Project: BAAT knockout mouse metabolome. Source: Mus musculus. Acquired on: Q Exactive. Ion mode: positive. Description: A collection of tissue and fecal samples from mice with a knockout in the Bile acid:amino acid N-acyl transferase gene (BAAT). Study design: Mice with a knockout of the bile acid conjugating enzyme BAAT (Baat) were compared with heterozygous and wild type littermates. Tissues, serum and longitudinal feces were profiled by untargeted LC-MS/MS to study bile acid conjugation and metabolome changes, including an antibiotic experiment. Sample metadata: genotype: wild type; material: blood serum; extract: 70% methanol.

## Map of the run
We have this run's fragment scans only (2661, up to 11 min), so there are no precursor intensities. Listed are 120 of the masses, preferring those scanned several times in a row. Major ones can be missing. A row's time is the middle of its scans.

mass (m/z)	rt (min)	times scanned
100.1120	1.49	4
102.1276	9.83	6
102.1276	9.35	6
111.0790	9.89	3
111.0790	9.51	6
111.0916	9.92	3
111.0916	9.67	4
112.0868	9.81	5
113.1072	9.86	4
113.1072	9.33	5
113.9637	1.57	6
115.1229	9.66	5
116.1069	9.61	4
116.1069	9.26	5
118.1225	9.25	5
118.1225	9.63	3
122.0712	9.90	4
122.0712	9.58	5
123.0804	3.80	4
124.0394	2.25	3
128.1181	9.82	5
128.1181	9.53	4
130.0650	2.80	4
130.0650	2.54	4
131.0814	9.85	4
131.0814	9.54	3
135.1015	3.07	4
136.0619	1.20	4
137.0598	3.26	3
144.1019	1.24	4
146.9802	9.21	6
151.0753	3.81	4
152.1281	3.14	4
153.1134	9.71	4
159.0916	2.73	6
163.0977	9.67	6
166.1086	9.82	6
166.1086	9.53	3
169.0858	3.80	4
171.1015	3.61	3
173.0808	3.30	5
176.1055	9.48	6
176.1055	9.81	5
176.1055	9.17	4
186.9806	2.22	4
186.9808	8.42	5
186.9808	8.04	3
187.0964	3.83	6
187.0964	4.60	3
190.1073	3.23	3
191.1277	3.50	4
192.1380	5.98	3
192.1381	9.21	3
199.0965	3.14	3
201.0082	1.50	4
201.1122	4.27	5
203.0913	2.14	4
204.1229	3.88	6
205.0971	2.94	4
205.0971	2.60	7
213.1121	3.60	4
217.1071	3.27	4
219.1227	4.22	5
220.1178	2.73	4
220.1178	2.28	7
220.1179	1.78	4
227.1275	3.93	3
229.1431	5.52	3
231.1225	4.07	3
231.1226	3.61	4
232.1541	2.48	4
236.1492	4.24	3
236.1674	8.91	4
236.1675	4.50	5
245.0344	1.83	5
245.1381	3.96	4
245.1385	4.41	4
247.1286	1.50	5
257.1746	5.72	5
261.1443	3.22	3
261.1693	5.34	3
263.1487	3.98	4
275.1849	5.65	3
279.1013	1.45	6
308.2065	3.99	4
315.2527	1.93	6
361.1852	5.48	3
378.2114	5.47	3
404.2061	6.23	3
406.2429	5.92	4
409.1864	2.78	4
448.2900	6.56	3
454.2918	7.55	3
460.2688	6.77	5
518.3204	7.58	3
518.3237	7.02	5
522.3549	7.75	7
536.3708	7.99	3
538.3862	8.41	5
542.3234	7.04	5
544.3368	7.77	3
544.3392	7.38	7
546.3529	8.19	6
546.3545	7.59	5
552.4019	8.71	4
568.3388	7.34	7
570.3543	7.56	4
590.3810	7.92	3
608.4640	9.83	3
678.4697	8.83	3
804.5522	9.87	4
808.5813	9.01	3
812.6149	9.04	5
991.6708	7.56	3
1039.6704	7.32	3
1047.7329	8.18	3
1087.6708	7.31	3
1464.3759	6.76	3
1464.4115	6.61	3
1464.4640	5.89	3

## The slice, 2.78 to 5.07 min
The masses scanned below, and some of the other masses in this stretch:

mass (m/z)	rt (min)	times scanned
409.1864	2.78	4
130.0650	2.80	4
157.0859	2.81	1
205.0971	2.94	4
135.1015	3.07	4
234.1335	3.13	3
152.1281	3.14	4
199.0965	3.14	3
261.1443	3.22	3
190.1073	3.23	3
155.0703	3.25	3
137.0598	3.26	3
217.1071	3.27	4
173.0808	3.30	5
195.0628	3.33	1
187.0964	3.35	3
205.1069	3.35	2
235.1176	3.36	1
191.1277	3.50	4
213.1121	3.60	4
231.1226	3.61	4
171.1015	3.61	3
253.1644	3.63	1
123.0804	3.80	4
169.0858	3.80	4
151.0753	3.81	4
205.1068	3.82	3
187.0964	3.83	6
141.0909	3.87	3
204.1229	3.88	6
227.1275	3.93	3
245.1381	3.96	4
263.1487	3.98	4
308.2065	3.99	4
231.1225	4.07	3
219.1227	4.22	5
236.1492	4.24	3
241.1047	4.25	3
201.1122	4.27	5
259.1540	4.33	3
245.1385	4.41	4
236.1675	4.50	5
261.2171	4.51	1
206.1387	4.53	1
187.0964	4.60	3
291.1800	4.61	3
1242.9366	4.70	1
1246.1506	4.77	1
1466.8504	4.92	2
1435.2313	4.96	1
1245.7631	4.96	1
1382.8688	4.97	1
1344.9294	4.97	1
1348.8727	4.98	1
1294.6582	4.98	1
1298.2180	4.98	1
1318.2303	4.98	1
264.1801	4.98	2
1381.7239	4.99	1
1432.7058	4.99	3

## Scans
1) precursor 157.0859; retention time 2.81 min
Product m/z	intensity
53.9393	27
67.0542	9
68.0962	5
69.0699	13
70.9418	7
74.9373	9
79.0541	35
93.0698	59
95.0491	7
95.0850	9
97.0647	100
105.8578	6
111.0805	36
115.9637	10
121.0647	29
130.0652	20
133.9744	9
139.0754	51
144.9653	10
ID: Composition C8H13O3+; not identified further.
Peak assignments:
- m/z 67.0542 C5H7+ loss of C3H6O3
- m/z 69.0699 C5H9+ loss of C3H4O3
- m/z 79.0541 C6H7+ loss of C2H6O3
- m/z 93.0698 C7H9+ loss of CH2O2 + H2O
- m/z 95.0491 C6H7O+ loss of C2H6O2
- m/z 95.0850 C7H11+ loss of CH2O3
- m/z 97.0647 C6H9O+ loss of C2H4O2
- m/z 111.0805 C7H11O+ loss of CH2O2
- m/z 121.0647 C8H9O+ loss of 2 H2O
- m/z 139.0754 C8H11O2+ loss of H2O

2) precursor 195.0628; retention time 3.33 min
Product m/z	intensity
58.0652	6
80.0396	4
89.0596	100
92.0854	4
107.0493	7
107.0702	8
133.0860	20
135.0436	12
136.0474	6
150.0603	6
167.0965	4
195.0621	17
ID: Low-mass fragments fit 107.0702 C4H11O3+, 89.0596 C4H9O2+, 58.0652 C3H8N+. Often a marker: 89.0596 (polyethylene glycol unit); isomers are possible.

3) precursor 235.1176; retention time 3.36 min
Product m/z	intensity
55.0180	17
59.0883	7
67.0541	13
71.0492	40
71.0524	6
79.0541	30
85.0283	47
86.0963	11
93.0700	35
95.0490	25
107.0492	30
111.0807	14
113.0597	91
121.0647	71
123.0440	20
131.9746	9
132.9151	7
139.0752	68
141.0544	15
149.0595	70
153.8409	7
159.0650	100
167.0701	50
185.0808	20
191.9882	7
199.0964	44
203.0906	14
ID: Level 4: C10H18O6 | [M+H]+.
Peak assignments:
- m/z 55.0180 C3H3O+
- m/z 67.0541 C5H7+
- m/z 71.0492 C4H7O+
- m/z 79.0541 C6H7+
- m/z 85.0283 C4H5O2+
- m/z 93.0700 C7H9+
- m/z 95.0490 C6H7O+
- m/z 107.0492 C7H7O+
- m/z 111.0807 C7H11O+
- m/z 113.0597 C6H9O2+
- m/z 121.0647 C8H9O+
- m/z 123.0440 C7H7O2+
- m/z 139.0752 C8H11O2+
- m/z 141.0544 C7H9O3+
- m/z 149.0595 C9H9O2+
- m/z 159.0650 C7H11O4+ loss of C3H8O2
- m/z 167.0701 C9H11O3+
- m/z 185.0808 C9H13O4+
- m/z 199.0964 C10H15O4+ loss of 2 H2O
- m/z 203.0906 C9H15O5+ loss of CH4O

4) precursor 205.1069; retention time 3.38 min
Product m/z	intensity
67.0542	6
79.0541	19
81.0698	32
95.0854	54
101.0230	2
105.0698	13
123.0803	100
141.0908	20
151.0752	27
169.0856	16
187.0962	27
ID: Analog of Hydroxysebacic acid (O=C(O)CCCCCCC(O)CC(=O)O); mass difference -14.0157, -CH2. Ion C9H17O5+, neutral C9H16O5. Reads as one CH2 fewer (demethylated form or lower homolog). Treat the relationship as a lead only.
Peak assignments:
- m/z 67.0542 C5H7+
- m/z 79.0541 C6H7+
- m/z 81.0698 C6H9+
- m/z 95.0854 C7H11+
- m/z 101.0230 C4H5O3+
- m/z 105.0698 C8H9+
- m/z 123.0803 C8H11O+
- m/z 141.0908 C8H13O2+ loss of CH2O2 + H2O
- m/z 151.0752 C9H11O2+ loss of 3 H2O
- m/z 169.0856 C9H13O3+ loss of 2 H2O
- m/z 187.0962 C9H15O4+ loss of H2O

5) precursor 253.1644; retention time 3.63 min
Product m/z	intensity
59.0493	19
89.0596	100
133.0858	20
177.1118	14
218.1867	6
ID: Ion C11H25O6+, likely [M+H]+ of C11H24O6; structure open. Class: Organooxygen compounds.
Peak assignments:
- m/z 59.0493 C3H7O+
- m/z 89.0596 C4H9O2+
- m/z 133.0858 C6H13O3+
- m/z 177.1118 C8H17O4+ loss of C3H8O2

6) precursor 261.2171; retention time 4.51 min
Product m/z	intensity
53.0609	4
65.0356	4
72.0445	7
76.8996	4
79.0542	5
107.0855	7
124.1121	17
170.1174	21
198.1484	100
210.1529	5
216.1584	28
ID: Best ion formula, uncertain: C13H29N2O3+.
Peak assignments:
- m/z 72.0445 C3H6NO+
- m/z 79.0542 C6H7+
- m/z 107.0855 C8H11+
- m/z 124.1121 C8H14N+
- m/z 198.1484 C11H20NO2+
- m/z 216.1584 C11H22NO3+ loss of C2H7N

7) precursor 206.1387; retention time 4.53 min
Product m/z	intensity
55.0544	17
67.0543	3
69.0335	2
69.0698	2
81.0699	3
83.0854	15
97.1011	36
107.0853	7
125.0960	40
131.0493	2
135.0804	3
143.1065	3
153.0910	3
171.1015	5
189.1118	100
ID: Ion C9H20NO4+, likely [M+NH4]+ of C9H16O4; structure open.
Peak assignments:
- m/z 55.0544 C4H7+
- m/z 83.0854 C6H11+
- m/z 97.1011 C7H13+
- m/z 107.0853 C8H11+
- m/z 125.0960 C8H13O+
- m/z 171.1015 C9H15O3+ loss of H2O + NH3
- m/z 189.1118 C9H17O4+ loss of NH3
Ranked candidates for C9H16O4 [M+NH4]+:
- Azelaic acid, O=C(O)CCCCCCCC(=O)O (0.27)
- not listed (0.73)

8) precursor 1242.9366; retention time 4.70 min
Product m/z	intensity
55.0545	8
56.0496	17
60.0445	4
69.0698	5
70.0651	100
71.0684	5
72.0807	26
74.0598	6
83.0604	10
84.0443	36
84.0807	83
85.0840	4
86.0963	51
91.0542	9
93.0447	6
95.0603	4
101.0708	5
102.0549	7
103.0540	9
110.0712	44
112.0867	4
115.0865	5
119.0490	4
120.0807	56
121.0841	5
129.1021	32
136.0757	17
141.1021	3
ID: Low-mass fragments fit 136.0757 C8H10NO+, 129.1021 C6H13N2O+, 120.0807 C8H10N+, 110.0712 C5H8N3+, 103.0540 C8H7+, 102.0549 C4H8NO2+, 101.0708 C4H9N2O+, 93.0447 C5H5N2+, 91.0542 C7H7+, 86.0963 C5H12N+, 84.0807 C5H10N+, 84.0443 C4H6NO+, 83.0604 C4H7N2+, 74.0598 C3H8NO+, 72.0807 C4H10N+, 70.0651 C4H8N+, 56.0496 C3H6N+, 55.0545 C4H7+. Often a marker: 136.0757 (tyrosine immonium), 120.0807 (phenylalanine immonium), 110.0712 (histidine immonium); isomers are possible.

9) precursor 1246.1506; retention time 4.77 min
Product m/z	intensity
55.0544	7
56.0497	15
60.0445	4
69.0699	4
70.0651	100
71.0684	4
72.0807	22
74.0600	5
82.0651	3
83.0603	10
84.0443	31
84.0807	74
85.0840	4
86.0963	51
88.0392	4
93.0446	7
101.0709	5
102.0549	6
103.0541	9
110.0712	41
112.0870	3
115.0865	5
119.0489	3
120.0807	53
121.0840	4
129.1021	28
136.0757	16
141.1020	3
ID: Low-mass fragments fit 136.0757 C8H10NO+, 129.1021 C6H13N2O+, 120.0807 C8H10N+, 110.0712 C5H8N3+, 103.0541 C8H7+, 102.0549 C4H8NO2+, 101.0709 C4H9N2O+, 93.0446 C5H5N2+, 86.0963 C5H12N+, 84.0807 C5H10N+, 84.0443 C4H6NO+, 83.0603 C4H7N2+, 74.0600 C3H8NO+, 72.0807 C4H10N+, 70.0651 C4H8N+, 56.0497 C3H6N+, 55.0544 C4H7+. Often a marker: 136.0757 (tyrosine immonium), 120.0807 (phenylalanine immonium), 110.0712 (histidine immonium); isomers are possible.

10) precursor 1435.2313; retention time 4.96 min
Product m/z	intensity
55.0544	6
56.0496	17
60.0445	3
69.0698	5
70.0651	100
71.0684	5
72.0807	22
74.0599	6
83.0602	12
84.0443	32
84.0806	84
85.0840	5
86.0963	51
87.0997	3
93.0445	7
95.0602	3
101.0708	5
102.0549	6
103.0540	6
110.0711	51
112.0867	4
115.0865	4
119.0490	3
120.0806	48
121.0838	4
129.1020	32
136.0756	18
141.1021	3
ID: Low-mass fragments fit 136.0756 C8H10NO+, 129.1020 C6H13N2O+, 120.0806 C8H10N+, 110.0711 C5H8N3+, 103.0540 C8H7+, 102.0549 C4H8NO2+, 101.0708 C4H9N2O+, 93.0445 C5H5N2+, 86.0963 C5H12N+, 84.0806 C5H10N+, 84.0443 C4H6NO+, 83.0602 C4H7N2+, 74.0599 C3H8NO+, 72.0807 C4H10N+, 70.0651 C4H8N+, 69.0698 C5H9+, 56.0496 C3H6N+, 55.0544 C4H7+. Often a marker: 136.0756 (tyrosine immonium), 120.0806 (phenylalanine immonium), 110.0711 (histidine immonium); isomers are possible.

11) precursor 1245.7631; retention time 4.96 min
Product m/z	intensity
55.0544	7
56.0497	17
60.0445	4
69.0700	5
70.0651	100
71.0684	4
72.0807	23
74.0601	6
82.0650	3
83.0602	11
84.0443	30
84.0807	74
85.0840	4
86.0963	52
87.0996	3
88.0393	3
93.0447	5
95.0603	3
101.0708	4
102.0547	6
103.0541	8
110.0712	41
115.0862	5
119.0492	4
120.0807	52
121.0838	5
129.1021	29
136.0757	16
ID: Low-mass fragments fit 136.0757 C8H10NO+, 129.1021 C6H13N2O+, 120.0807 C8H10N+, 110.0712 C5H8N3+, 103.0541 C8H7+, 102.0547 C4H8NO2+, 86.0963 C5H12N+, 84.0807 C5H10N+, 84.0443 C4H6NO+, 83.0602 C4H7N2+, 74.0601 C3H8NO+, 72.0807 C4H10N+, 70.0651 C4H8N+, 56.0497 C3H6N+, 55.0544 C4H7+. Often a marker: 136.0757 (tyrosine immonium), 120.0807 (phenylalanine immonium), 110.0712 (histidine immonium); isomers are possible.

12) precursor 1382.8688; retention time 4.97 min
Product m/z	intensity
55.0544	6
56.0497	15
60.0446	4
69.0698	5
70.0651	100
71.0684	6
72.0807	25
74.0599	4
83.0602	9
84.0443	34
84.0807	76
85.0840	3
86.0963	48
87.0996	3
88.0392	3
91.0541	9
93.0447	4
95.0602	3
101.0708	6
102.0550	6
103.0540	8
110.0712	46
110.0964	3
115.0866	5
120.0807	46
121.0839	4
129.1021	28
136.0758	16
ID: Low-mass fragments fit 136.0758 C8H10NO+, 129.1021 C6H13N2O+, 120.0807 C8H10N+, 115.0866 C5H11N2O+, 110.0712 C5H8N3+, 103.0540 C8H7+, 102.0550 C4H8NO2+, 101.0708 C4H9N2O+, 91.0541 C7H7+, 86.0963 C5H12N+, 84.0807 C5H10N+, 84.0443 C4H6NO+, 83.0602 C4H7N2+, 72.0807 C4H10N+, 70.0651 C4H8N+, 69.0698 C5H9+, 56.0497 C3H6N+, 55.0544 C4H7+. Often a marker: 136.0758 (tyrosine immonium), 120.0807 (phenylalanine immonium), 110.0712 (histidine immonium); isomers are possible.

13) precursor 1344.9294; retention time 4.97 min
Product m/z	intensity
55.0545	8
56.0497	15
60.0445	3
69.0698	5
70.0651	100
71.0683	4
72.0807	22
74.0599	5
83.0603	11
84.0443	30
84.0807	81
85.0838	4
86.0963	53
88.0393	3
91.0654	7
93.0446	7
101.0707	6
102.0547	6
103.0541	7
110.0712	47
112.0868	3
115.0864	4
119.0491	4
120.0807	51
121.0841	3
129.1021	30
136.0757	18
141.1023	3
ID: Low-mass fragments fit 136.0757 C8H10NO+, 129.1021 C6H13N2O+, 120.0807 C8H10N+, 110.0712 C5H8N3+, 103.0541 C8H7+, 102.0547 C4H8NO2+, 101.0707 C4H9N2O+, 93.0446 C5H5N2+, 86.0963 C5H12N+, 84.0807 C5H10N+, 84.0443 C4H6NO+, 83.0603 C4H7N2+, 74.0599 C3H8NO+, 72.0807 C4H10N+, 70.0651 C4H8N+, 56.0497 C3H6N+, 55.0545 C4H7+. Often a marker: 136.0757 (tyrosine immonium), 120.0807 (phenylalanine immonium), 110.0712 (histidine immonium); isomers are possible.

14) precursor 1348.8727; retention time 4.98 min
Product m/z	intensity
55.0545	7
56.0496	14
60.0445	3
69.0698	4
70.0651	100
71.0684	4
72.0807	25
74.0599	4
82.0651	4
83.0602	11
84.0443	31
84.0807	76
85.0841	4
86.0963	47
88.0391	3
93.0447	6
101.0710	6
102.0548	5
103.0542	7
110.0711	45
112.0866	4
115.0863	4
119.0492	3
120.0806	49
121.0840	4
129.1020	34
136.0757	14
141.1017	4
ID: Low-mass fragments fit 136.0757 C8H10NO+, 129.1020 C6H13N2O+, 120.0806 C8H10N+, 110.0711 C5H8N3+, 103.0542 C8H7+, 102.0548 C4H8NO2+, 101.0710 C4H9N2O+, 93.0447 C5H5N2+, 86.0963 C5H12N+, 84.0807 C5H10N+, 84.0443 C4H6NO+, 83.0602 C4H7N2+, 72.0807 C4H10N+, 70.0651 C4H8N+, 56.0496 C3H6N+, 55.0545 C4H7+. Often a marker: 120.0806 (phenylalanine immonium), 110.0711 (histidine immonium), 86.0963 (leucine or isoleucine immonium); isomers are possible.

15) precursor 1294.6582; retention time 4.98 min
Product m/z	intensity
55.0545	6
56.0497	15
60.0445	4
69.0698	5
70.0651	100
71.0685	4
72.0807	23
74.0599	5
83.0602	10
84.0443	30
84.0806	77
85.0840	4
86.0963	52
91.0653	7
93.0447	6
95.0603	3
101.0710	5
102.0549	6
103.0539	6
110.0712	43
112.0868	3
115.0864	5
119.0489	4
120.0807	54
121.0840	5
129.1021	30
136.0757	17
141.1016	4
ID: Low-mass fragments fit 136.0757 C8H10NO+, 129.1021 C6H13N2O+, 120.0807 C8H10N+, 110.0712 C5H8N3+, 103.0539 C8H7+, 102.0549 C4H8NO2+, 101.0710 C4H9N2O+, 93.0447 C5H5N2+, 86.0963 C5H12N+, 84.0806 C5H10N+, 84.0443 C4H6NO+, 83.0602 C4H7N2+, 74.0599 C3H8NO+, 72.0807 C4H10N+, 70.0651 C4H8N+, 69.0698 C5H9+, 56.0497 C3H6N+, 55.0545 C4H7+. Often a marker: 136.0757 (tyrosine immonium), 120.0807 (phenylalanine immonium), 110.0712 (histidine immonium); isomers are possible.

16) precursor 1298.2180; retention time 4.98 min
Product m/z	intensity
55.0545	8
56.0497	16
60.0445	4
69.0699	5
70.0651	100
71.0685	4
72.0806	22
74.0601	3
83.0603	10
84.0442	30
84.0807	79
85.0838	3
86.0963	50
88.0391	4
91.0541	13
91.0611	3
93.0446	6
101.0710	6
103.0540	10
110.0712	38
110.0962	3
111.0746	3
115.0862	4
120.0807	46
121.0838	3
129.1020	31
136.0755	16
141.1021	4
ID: Low-mass fragments fit 136.0755 C8H10NO+, 129.1020 C6H13N2O+, 120.0807 C8H10N+, 110.0712 C5H8N3+, 103.0540 C8H7+, 101.0710 C4H9N2O+, 93.0446 C5H5N2+, 91.0541 C7H7+, 86.0963 C5H12N+, 84.0807 C5H10N+, 84.0442 C4H6NO+, 83.0603 C4H7N2+, 72.0806 C4H10N+, 70.0651 C4H8N+, 56.0497 C3H6N+, 55.0545 C4H7+. Often a marker: 136.0755 (tyrosine immonium), 120.0807 (phenylalanine immonium), 110.0712 (histidine immonium); isomers are possible.

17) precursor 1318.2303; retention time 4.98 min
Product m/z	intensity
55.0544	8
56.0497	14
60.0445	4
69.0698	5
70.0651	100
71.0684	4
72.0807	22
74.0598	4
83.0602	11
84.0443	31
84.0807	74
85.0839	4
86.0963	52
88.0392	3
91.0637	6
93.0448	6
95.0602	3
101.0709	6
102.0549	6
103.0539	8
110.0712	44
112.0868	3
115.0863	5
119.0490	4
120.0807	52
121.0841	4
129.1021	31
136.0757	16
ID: Low-mass fragments fit 136.0757 C8H10NO+, 129.1021 C6H13N2O+, 120.0807 C8H10N+, 115.0863 C5H11N2O+, 110.0712 C5H8N3+, 103.0539 C8H7+, 102.0549 C4H8NO2+, 101.0709 C4H9N2O+, 93.0448 C5H5N2+, 86.0963 C5H12N+, 84.0807 C5H10N+, 84.0443 C4H6NO+, 83.0602 C4H7N2+, 72.0807 C4H10N+, 70.0651 C4H8N+, 69.0698 C5H9+, 56.0497 C3H6N+, 55.0544 C4H7+. Often a marker: 136.0757 (tyrosine immonium), 120.0807 (phenylalanine immonium), 110.0712 (histidine immonium); isomers are possible.

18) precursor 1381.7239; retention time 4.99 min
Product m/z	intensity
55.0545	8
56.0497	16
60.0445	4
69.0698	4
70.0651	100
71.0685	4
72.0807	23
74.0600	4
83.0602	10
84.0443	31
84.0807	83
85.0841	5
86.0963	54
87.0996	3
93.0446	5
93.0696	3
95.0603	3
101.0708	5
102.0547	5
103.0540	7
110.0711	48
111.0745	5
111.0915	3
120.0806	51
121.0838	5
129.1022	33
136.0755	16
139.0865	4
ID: Low-mass fragments fit 136.0755 C8H10NO+, 129.1022 C6H13N2O+, 120.0806 C8H10N+, 110.0711 C5H8N3+, 103.0540 C8H7+, 102.0547 C4H8NO2+, 101.0708 C4H9N2O+, 93.0446 C5H5N2+, 86.0963 C5H12N+, 84.0807 C5H10N+, 84.0443 C4H6NO+, 83.0602 C4H7N2+, 72.0807 C4H10N+, 70.0651 C4H8N+, 56.0497 C3H6N+, 55.0545 C4H7+. Often a marker: 136.0755 (tyrosine immonium), 120.0806 (phenylalanine immonium), 110.0711 (histidine immonium); isomers are possible.

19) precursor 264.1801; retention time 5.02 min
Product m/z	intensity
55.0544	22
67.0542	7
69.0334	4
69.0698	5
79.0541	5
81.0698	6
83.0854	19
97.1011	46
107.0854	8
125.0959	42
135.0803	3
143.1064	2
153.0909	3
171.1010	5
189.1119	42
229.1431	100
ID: Tentatively 9-(3-hydroxypropoxy)-9-oxononanoic acid, O=C(O)CCCCCCCC(=O)OCCCO or a related isomer (C12H22O5, [M+NH4]+).
Peak assignments:
- m/z 55.0544 C4H7+
- m/z 67.0542 C5H7+
- m/z 69.0698 C5H9+
- m/z 79.0541 C6H7+
- m/z 81.0698 C6H9+
- m/z 83.0854 C6H11+
- m/z 97.1011 C7H13+
- m/z 107.0854 C8H11+
- m/z 125.0959 C8H13O+
- m/z 171.1010 C9H15O3+
- m/z 189.1119 C9H17O4+ loss of C3H9NO
- m/z 229.1431 C12H21O4+ loss of H2O + NH3
Ranked candidates for C12H22O5 [M+NH4]+:
- 9-(3-hydroxypropoxy)-9-oxononanoic acid, O=C(O)CCCCCCCC(=O)OCCCO (0.31)
- 9-(2-hydroxypropoxy)-9-oxononanoic acid, CC(O)COC(=O)CCCCCCCC(=O)O (0.19)
- not listed (0.50)

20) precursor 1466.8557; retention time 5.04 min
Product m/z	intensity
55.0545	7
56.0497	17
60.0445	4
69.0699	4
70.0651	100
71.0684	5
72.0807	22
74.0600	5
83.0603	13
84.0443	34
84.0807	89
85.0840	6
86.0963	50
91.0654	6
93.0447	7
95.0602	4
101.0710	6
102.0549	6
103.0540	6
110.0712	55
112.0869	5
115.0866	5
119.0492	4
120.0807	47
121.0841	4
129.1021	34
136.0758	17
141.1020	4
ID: Low-mass fragments fit 136.0758 C8H10NO+, 129.1021 C6H13N2O+, 120.0807 C8H10N+, 115.0866 C5H11N2O+, 110.0712 C5H8N3+, 103.0540 C8H7+, 102.0549 C4H8NO2+, 101.0710 C4H9N2O+, 93.0447 C5H5N2+, 86.0963 C5H12N+, 84.0807 C5H10N+, 84.0443 C4H6NO+, 83.0603 C4H7N2+, 72.0807 C4H10N+, 70.0651 C4H8N+, 56.0497 C3H6N+, 55.0545 C4H7+. Often a marker: 136.0758 (tyrosine immonium), 120.0807 (phenylalanine immonium), 110.0712 (histidine immonium); isomers are possible.

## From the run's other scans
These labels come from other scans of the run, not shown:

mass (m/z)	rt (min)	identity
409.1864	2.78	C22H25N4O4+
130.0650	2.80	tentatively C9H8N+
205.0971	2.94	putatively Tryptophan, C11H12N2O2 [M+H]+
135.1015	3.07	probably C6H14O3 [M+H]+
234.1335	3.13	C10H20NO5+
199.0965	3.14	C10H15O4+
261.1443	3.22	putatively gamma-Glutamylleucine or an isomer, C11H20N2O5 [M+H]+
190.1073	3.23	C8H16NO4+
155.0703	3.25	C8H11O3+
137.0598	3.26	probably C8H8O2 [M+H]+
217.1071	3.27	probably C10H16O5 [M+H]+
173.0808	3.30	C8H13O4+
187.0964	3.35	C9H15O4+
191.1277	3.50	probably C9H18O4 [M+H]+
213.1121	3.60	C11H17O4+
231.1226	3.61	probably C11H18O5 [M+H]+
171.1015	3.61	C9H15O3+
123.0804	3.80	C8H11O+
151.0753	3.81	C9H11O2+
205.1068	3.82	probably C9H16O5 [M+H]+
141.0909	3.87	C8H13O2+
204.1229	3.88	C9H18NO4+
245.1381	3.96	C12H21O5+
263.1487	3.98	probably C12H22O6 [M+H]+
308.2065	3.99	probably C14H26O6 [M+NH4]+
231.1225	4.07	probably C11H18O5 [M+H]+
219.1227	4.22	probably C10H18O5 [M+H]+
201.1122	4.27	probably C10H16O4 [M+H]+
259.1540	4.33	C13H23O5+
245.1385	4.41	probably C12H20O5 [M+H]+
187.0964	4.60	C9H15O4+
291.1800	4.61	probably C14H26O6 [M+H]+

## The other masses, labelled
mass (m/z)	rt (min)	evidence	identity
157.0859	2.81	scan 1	C8H13O3+
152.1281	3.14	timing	probably [M+NH4]+ of the molecule that gives 135.1015 (C6H14O3)
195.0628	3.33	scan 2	unassigned
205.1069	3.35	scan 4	C9H17O5+
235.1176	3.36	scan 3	probably C10H18O6 [M+H]+
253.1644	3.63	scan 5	probably C11H24O6 [M+H]+
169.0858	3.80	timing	probably [M+H-2H2O]+ of the molecule that gives 205.1068 (C9H16O5)
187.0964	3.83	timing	probably [M+H-H2O]+ of the molecule that gives 205.1068 (C9H16O5)
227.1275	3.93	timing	probably [M+H-2H2O]+ of the molecule that gives 263.1487 (C12H22O6)
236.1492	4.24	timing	probably [M+NH4]+ of the molecule that gives 219.1227 (C10H18O5)
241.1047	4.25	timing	probably [M+Na]+ of the molecule that gives 219.1227 (C10H18O5)
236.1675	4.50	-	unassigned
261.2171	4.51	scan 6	tentatively C13H29N2O3+
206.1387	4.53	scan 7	probably C9H16O4 [M+NH4]+
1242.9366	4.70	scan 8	unassigned
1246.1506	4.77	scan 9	unassigned
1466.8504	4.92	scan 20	unassigned
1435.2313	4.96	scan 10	unassigned
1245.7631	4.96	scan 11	unassigned
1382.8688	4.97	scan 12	unassigned
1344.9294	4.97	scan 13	unassigned
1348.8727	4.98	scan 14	unassigned
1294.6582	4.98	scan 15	unassigned
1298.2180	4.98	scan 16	unassigned
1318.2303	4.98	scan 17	unassigned
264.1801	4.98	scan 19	tentatively 9-(3-hydroxypropoxy)-9-oxononanoic acid or an isomer, C12H22O5 [M+NH4]+, usually a lab contaminant
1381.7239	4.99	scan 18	unassigned
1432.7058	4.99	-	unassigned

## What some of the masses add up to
- At 3.07 min, 2 masses probably come from one molecule, C6H14O3: 135.1015 [M+H]+ and 152.1281 [M+NH4]+.
- At 3.82 min, 3 masses probably come from one molecule, C9H16O5: 205.1068 [M+H]+, 187.0964 [M+H-H2O]+ and 169.0858 [M+H-2H2O]+.
- At 3.98 min, 2 masses probably come from one molecule, C12H22O6: 263.1487 [M+H]+ and 227.1275 [M+H-2H2O]+.
- At 4.22 min, 3 masses probably come from one molecule, C10H18O5: 219.1227 [M+H]+, 241.1047 [M+Na]+ and 236.1492 [M+NH4]+.